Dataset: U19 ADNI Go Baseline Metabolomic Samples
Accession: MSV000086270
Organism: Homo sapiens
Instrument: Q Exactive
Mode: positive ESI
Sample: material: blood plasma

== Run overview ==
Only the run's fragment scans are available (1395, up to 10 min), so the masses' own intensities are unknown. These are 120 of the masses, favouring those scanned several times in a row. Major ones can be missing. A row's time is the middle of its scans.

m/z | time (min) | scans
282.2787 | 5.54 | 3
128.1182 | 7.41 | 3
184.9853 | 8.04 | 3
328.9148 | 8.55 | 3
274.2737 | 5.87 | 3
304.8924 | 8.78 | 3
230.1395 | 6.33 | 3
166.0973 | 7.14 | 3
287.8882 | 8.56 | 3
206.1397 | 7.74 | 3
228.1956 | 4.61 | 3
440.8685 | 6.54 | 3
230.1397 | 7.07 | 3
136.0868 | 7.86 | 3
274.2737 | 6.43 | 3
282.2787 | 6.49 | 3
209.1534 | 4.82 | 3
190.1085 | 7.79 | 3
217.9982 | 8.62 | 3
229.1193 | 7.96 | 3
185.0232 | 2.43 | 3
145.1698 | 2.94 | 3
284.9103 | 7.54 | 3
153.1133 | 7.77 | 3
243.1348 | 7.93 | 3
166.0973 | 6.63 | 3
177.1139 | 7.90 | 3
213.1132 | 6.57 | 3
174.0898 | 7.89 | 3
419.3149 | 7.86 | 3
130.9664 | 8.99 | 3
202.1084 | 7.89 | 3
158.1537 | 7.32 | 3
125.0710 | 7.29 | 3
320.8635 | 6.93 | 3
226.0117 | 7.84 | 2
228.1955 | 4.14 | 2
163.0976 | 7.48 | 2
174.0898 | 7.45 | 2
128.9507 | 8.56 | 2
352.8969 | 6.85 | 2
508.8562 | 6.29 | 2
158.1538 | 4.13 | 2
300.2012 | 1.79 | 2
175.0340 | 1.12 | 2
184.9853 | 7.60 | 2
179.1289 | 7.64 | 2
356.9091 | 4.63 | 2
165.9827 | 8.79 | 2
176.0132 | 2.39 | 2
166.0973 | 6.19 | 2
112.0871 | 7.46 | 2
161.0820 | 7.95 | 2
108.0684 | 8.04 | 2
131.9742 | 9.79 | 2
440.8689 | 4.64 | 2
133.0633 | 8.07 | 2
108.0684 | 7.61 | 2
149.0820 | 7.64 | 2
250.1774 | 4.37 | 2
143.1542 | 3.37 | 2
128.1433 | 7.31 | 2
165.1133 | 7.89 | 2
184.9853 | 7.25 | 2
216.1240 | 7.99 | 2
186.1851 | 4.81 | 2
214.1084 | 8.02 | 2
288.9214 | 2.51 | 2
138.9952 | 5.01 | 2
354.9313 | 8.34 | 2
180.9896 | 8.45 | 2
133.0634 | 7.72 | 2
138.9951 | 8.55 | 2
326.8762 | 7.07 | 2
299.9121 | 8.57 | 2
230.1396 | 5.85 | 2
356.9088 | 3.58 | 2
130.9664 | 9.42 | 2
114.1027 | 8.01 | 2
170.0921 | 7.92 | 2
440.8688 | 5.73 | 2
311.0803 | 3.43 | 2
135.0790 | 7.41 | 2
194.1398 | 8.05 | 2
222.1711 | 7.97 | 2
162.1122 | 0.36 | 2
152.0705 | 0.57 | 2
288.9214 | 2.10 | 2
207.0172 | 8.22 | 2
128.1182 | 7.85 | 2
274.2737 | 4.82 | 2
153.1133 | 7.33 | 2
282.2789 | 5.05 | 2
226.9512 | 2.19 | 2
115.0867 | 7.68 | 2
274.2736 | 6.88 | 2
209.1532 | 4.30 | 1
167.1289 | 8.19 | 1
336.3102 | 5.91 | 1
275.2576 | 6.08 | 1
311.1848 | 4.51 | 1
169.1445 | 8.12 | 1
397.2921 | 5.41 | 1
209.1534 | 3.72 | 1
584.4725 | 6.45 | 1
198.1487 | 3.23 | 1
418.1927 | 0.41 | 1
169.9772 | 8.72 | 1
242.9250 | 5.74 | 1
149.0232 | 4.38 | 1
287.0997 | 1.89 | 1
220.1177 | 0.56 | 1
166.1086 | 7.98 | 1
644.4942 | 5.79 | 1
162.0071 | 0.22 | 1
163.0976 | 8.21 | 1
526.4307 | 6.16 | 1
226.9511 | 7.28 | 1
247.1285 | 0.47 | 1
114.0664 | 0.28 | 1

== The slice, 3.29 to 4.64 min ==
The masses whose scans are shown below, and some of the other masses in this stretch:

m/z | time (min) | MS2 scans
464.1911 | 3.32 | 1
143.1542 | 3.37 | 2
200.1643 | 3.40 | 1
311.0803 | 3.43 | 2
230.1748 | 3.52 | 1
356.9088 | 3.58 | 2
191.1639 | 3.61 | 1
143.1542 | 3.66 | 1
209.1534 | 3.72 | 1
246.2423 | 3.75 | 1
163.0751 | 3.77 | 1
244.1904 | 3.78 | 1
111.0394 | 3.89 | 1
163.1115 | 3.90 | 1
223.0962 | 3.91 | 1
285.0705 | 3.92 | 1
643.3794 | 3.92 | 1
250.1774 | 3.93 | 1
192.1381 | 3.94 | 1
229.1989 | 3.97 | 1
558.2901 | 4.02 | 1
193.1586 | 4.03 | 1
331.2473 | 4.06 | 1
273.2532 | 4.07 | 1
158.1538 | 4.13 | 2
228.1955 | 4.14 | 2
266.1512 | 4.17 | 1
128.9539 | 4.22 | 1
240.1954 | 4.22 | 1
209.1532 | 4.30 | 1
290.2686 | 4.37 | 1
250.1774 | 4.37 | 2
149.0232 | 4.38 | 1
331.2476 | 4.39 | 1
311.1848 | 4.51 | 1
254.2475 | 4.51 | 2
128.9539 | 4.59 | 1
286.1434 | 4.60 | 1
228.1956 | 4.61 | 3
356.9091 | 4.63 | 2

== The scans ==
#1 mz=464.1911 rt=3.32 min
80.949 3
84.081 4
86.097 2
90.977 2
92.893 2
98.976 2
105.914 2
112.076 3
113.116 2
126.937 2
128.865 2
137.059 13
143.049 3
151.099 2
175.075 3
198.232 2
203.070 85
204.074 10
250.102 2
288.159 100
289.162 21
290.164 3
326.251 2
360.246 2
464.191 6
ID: Likely formula C23H29NO9 ([M+H]+, ion C23H30NO9+). (p = 0.97). Class: Organooxygen compounds.
Structure candidates for C23H29NO9 [M+H]+, most likely first: COc1cc(C=CC=CC(=O)N2CCCCC2)ccc1OC1OC(C(=O)O)C(O)C(O)C1O (in silico), p=21%; COc1ccc(C=CC=CC(=O)N2CCCCC2)cc1OC1OC(C(=O)O)C(O)C(O)C1O (in silico), p=3%; something else, p=76%
Peaks: 464.191 C23H30NO9+ precursor; 288.159 C17H22NO3+; 203.070 C12H11O3+; 137.059 C8H9O2+

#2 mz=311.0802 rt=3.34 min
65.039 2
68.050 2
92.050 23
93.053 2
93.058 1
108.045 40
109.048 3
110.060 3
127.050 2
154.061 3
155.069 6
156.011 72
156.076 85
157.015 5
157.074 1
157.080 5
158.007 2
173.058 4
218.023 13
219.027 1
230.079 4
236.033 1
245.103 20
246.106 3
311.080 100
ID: [M+H]+ of Sulfadimethoxine (C12H14N4O4S); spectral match. COc1cc(NS(=O)(=O)c2ccc(N)cc2)nc(OC)n1 Alternative with the same formula: Sulfadoxine (COc1ncnc(NS(=O)(=O)c2ccc(N)cc2)c1OC). Compound class: Benzenoids / Benzene and substituted derivatives.
Peaks: 311.080 C12H15N4O4S+ precursor; 245.103 C12H13N4O2+; 218.023 C6H8N3O4S+; 156.076 C6H10N3O2+; 156.011 C6H6NO2S+; 154.061 C6H8N3O2+; 127.050 C5H7N2O2+; 110.060 C6H8NO+; 108.045 C6H6NO+; 92.050 C6H6N+; 65.039 C5H5+

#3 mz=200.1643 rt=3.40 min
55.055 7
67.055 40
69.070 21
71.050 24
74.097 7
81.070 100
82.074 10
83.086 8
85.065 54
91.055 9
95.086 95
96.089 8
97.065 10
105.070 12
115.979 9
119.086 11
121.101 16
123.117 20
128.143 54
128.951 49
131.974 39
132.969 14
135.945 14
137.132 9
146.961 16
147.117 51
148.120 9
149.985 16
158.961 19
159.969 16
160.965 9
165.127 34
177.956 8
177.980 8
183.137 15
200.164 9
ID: Composition C11H22NO2+; not identified further. (p = 0.96).
Peaks: 200.164 C11H22NO2+ precursor; 183.137 C11H19O2+; 165.127 C11H17O+; 147.117 C11H15+; 137.132 C10H17+; 123.117 C9H15+; 121.101 C9H13+; 119.086 C9H11+; 105.070 C8H9+; 97.065 C6H9O+; 95.086 C7H11+; 91.055 C7H7+; 85.065 C5H9O+; 83.086 C6H11+; 81.070 C6H9+; 71.050 C4H7O+; 69.070 C5H9+; 67.055 C5H7+; 55.055 C4H7+

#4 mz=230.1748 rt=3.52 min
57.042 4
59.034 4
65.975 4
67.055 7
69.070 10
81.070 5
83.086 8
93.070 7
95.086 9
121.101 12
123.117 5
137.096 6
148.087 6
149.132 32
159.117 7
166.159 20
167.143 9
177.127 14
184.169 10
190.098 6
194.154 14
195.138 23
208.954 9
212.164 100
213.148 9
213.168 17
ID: Composition C12H24NO3+; not identified further. (p = 1.00).
Peaks: 213.148 C12H21O3+; 212.164 C12H22NO2+; 195.138 C12H19O2+; 194.154 C12H20NO+; 184.169 C11H22NO+; 177.127 C12H17O+; 167.143 C11H19O+; 166.159 C11H20N+; 159.117 C12H15+; 149.132 C11H17+; 137.096 C9H13O+; 123.117 C9H15+; 121.101 C9H13+; 95.086 C7H11+; 93.070 C7H9+; 83.086 C6H11+; 81.070 C6H9+; 69.070 C5H9+; 67.055 C5H7+

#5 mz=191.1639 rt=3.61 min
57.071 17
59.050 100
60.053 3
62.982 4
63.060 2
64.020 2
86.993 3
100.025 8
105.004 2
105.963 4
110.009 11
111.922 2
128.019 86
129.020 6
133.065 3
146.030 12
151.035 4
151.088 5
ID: Likely formula C10H22O3 ([M+H]+, ion C10H23O3+). (p = 0.92). Class: Organooxygen compounds.
Structure candidates for C10H22O3 [M+H]+, most likely first: 1-(1-butoxypropan-2-yloxy)propan-2-ol, CCCCOCC(C)OCC(C)O, p=27%; 2-(2-butoxypropoxy)propan-1-ol, CCCCOC(C)COC(C)CO, p=5%; 3-(3-butoxypropoxy)propan-1-ol, CCCCOCCCOCCCO (in silico), p=3%; 1-(2-butoxypropoxy)propan-2-ol, CCCCOC(C)COCC(C)O, p=3%; something else, p=62%
Peaks: 59.050 C3H7O+; 57.071 C4H9+

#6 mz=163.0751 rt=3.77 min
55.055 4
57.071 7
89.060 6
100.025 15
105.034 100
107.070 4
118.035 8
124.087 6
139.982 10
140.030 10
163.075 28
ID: Composition C10H11O2+; not identified further. (p = 0.94).
Structure candidates, most likely first: 3-hydroxypropyl benzoate, O=C(OCCCO)c1ccccc1 as [M+H-H2O]+, p=5%; Benzoylacetone, CC(=O)CC(=O)c1ccccc1 as [M+H]+, p=5%; Allyl benzoate, C=CCOC(=O)c1ccccc1 as [M+H]+, p=4%; something else, p=86%
Peaks: 163.075 C10H11O2+ precursor; 105.034 C7H5O+

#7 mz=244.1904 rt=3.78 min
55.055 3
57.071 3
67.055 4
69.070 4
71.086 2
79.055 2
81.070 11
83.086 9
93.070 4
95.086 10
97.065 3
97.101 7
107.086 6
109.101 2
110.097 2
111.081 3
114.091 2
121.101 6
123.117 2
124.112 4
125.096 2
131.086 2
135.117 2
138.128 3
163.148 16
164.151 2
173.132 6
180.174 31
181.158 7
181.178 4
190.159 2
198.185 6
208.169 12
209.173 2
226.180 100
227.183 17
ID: Likely formula C13H25NO3 ([M+H]+, ion C13H26NO3+). (p = 0.98). Class: Fatty Acyls.
Structure candidates for C13H25NO3 [M+H]+, most likely first: 13-amino-13-oxotridecanoic acid, NC(=O)CCCCCCCCCCCC(=O)O (in silico), p=21%; something else, p=79%
Peaks: 226.180 C13H24NO2+; 208.169 C13H22NO+; 198.185 C12H24NO+; 181.158 C12H21O+; 180.174 C12H22N+; 173.132 C13H17+; 163.148 C12H19+; 121.101 C9H13+; 107.086 C8H11+; 97.101 C7H13+; 95.086 C7H11+; 93.070 C7H9+; 83.086 C6H11+; 81.070 C6H9+; 69.070 C5H9+

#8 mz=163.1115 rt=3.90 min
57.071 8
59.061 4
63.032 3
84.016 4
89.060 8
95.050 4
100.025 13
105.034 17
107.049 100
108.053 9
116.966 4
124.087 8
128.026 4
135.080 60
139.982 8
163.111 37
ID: Composition C11H15O+; not identified further. (p = 1.00).
Structure candidates for C11H16O2 [M+H-H2O]+, most likely first: 1-(4-ethoxyphenyl)propan-1-ol, CCOc1ccc(C(O)CC)cc1, p=18%; something else, p=82%
Peaks: 163.111 C11H15O+ precursor; 135.080 C9H11O+; 107.049 C7H7O+; 105.034 C7H5O+; 95.050 C6H7O+; 57.071 C4H9+

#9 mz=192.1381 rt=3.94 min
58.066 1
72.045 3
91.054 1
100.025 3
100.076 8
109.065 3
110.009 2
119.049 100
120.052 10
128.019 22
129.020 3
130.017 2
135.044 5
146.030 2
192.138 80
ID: Composition C12H18NO+; not identified further. (p = 1.00). Class: Benzene and substituted derivatives.
Peaks: 192.138 C12H18NO+ precursor; 119.049 C8H7O+; 100.076 C5H10NO+

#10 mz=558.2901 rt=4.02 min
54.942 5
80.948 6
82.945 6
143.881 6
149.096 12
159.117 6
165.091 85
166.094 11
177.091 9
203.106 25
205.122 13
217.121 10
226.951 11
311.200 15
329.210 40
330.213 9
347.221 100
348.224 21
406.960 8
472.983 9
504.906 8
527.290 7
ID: Likely formula C27H40O11 ([M+NH4]+, ion C27H44NO11+). (p = 0.94).
Peaks: 347.221 C21H31O4+; 329.210 C21H29O3+; 205.122 C13H17O2+; 203.106 C13H15O2+; 177.091 C11H13O2+; 165.091 C10H13O2+; 159.117 C12H15+; 149.096 C10H13O+

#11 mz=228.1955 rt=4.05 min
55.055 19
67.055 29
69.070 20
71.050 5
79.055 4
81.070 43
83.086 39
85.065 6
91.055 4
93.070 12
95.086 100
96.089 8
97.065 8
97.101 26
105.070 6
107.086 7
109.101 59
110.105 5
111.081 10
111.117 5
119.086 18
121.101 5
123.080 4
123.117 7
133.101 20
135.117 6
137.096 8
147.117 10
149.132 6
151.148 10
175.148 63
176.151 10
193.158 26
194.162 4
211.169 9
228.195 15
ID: Composition C13H26NO2+; not identified further. (p = 1.00). Class: Fatty Acyls.
Peaks: 228.195 C13H26NO2+ precursor; 211.169 C13H23O2+; 193.158 C13H21O+; 175.148 C13H19+; 151.148 C11H19+; 149.132 C11H17+; 147.117 C11H15+; 135.117 C10H15+; 133.101 C10H13+; 123.117 C9H15+; 123.080 C8H11O+; 121.101 C9H13+; 119.086 C9H11+; 111.117 C8H15+; 111.081 C7H11O+; 109.101 C8H13+; 107.086 C8H11+; 105.070 C8H9+; 97.101 C7H13+; 97.065 C6H9O+; 95.086 C7H11+; 93.070 C7H9+; 91.055 C7H7+; 85.065 C5H9O+; 83.086 C6H11+; 81.070 C6H9+; 79.055 C6H7+; 71.050 C4H7O+; 69.070 C5H9+; 67.055 C5H7+; 55.055 C4H7+

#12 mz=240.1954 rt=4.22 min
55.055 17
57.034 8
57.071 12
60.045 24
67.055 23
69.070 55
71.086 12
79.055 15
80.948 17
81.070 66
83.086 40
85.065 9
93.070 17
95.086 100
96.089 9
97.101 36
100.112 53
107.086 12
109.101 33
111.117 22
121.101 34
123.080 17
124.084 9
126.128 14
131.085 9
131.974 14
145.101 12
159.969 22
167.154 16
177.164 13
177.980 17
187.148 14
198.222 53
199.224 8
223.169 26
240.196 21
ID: Composition C14H26NO2+; not identified further. (p = 0.99).
Peaks: 240.196 C14H26NO2+ precursor; 223.169 C14H23O2+; 187.148 C14H19+; 177.164 C13H21+; 145.101 C11H13+; 131.085 C10H11+; 123.080 C8H11O+; 121.101 C9H13+; 111.117 C8H15+; 109.101 C8H13+; 107.086 C8H11+; 97.101 C7H13+; 95.086 C7H11+; 93.070 C7H9+; 85.065 C5H9O+; 83.086 C6H11+; 81.070 C6H9+; 79.055 C6H7+; 71.086 C5H11+; 69.070 C5H9+; 67.055 C5H7+; 57.071 C4H9+; 57.034 C3H5O+; 55.055 C4H7+

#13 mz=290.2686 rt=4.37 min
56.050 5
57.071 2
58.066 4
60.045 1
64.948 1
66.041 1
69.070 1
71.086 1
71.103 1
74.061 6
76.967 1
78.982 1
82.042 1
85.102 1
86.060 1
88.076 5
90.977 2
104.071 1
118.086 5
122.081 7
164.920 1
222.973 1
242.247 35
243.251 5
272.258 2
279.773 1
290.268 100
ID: Likely formula C16H35NO3 ([M+H]+, ion C16H36NO3+). (p = 0.90). Class: Organonitrogen compounds.
Structure candidates for C16H35NO3 [M+H]+, most likely first: N,N-bis(2-hydroxyethyl)dodecan-1-amine oxide, CCCCCCCCCCCC[N+]([O-])(CCO)CCO, p=49%; something else, p=51%
Peaks: 290.268 C16H36NO3+ precursor; 272.258 C16H34NO2+; 242.247 C15H32NO+; 122.081 C4H12NO3+; 118.086 C5H12NO2+; 88.076 C4H10NO+; 86.060 C4H8NO+; 74.061 C3H8NO+; 71.086 C5H11+; 58.066 C3H8N+; 57.071 C4H9+; 56.050 C3H6N+

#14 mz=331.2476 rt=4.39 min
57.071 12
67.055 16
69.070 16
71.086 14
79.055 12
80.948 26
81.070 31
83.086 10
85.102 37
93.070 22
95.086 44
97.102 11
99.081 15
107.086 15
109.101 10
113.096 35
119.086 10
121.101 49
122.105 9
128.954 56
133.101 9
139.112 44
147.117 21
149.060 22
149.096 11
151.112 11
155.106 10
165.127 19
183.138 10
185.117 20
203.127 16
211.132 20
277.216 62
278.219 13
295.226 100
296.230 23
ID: Likely formula C18H34O5 ([M+H]+, ion C18H35O5+). (p = 0.97).
Peaks: 295.226 C18H31O3+; 277.216 C18H29O2+; 203.127 C10H19O4+; 185.117 C10H17O3+; 183.138 C11H19O2+; 165.127 C11H17O+; 155.106 C9H15O2+; 151.112 C10H15O+; 149.096 C10H13O+; 149.060 C9H9O2+; 147.117 C11H15+; 139.112 C9H15O+; 133.101 C10H13+; 121.101 C9H13+; 119.086 C9H11+; 113.096 C7H13O+; 109.101 C8H13+; 107.086 C8H11+; 99.081 C6H11O+; 97.102 C7H13+; 95.086 C7H11+; 93.070 C7H9+; 85.102 C6H13+; 83.086 C6H11+; 81.070 C6H9+; 79.055 C6H7+; 71.086 C5H11+; 69.070 C5H9+; 67.055 C5H7+; 57.071 C4H9+

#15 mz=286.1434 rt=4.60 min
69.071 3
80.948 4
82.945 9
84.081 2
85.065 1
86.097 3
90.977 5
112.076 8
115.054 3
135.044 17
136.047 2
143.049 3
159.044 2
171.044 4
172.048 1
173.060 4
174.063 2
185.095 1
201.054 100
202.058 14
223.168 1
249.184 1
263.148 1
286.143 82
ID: Putatively Piperine (C17H19NO3, [M+H]+): O=C(C=CC=Cc1ccc2c(c1)OCO2)N1CCCCC1. Compound class: Alkaloids and derivatives.
Peaks: 286.143 C17H20NO3+ precursor; 201.054 C12H9O3+; 173.060 C11H9O2+; 171.044 C11H7O2+; 159.044 C10H7O2+; 143.049 C10H7O+; 135.044 C8H7O2+; 115.054 C9H7+; 112.076 C6H10NO+; 86.097 C5H12N+; 84.081 C5H10N+ tetrahydropyridinium (piperidine type)

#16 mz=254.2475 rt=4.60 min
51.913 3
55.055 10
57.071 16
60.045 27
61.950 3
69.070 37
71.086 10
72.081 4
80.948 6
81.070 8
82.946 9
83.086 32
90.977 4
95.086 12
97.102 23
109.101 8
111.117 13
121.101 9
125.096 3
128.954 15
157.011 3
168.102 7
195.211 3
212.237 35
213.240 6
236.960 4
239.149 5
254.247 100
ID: Composition C16H32NO+; not identified further. (p = 1.00).
Structure candidates, most likely first: N-[(Z)-tetradec-9-enyl]acetamide, CCCCC=CCCCCCCCCNC(C)=O as [M+H]+, p=12%; N-(3-hydroxytetradecan-2-yl)acetamide, CCCCCCCCCCCC(O)C(C)NC(C)=O as [M+H-H2O]+, p=7%; something else, p=81%
Peaks: 254.247 C16H32NO+ precursor; 212.237 C14H30N+; 195.211 C14H27+; 125.096 C8H13O+; 121.101 C9H13+; 111.117 C8H15+; 109.101 C8H13+; 97.102 C7H13+; 95.086 C7H11+; 83.086 C6H11+; 81.070 C6H9+; 72.081 C4H10N+; 71.086 C5H11+; 69.070 C5H9+; 60.045 C2H6NO+; 57.071 C4H9+; 55.055 C4H7+

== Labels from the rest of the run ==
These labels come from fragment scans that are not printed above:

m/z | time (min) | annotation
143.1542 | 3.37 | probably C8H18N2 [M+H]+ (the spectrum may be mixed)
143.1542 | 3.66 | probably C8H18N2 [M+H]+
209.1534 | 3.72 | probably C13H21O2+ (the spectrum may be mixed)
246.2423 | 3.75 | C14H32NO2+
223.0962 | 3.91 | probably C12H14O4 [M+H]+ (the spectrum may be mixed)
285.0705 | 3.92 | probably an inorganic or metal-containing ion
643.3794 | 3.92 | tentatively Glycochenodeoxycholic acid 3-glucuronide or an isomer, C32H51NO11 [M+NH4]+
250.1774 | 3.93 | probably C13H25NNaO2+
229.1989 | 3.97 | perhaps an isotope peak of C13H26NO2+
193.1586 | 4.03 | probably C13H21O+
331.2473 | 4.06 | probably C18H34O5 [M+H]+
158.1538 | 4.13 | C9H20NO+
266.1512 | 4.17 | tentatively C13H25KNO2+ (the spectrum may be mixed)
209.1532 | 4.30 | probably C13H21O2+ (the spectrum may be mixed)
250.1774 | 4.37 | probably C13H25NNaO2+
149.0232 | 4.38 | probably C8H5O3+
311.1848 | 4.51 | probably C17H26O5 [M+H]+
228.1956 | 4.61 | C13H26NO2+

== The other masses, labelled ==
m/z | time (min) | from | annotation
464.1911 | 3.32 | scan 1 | probably C23H29NO9 [M+H]+
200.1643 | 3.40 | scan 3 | C11H22NO2+
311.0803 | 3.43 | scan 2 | putatively Sulfadimethoxine or an isomer, C12H14N4O4S [M+H]+, often an added standard
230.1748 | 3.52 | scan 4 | C12H24NO3+
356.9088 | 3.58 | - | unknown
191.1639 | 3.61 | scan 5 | probably C10H22O3 [M+H]+
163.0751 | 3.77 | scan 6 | C10H11O2+
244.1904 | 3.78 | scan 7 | probably C13H25NO3 [M+H]+
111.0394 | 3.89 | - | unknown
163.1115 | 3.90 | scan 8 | C11H15O+
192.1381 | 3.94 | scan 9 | C12H18NO+
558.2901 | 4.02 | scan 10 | probably C27H40O11 [M+NH4]+
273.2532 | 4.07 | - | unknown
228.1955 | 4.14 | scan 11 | C13H26NO2+
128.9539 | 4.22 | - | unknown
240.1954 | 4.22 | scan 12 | C14H26NO2+
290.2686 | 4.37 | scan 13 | probably C16H35NO3 [M+H]+
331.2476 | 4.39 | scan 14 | probably C18H34O5 [M+H]+
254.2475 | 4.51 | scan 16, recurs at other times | C16H32NO+ (perhaps background, or a peak's tail)
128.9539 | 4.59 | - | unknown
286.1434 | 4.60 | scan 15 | putatively Piperine, C17H19NO3 [M+H]+
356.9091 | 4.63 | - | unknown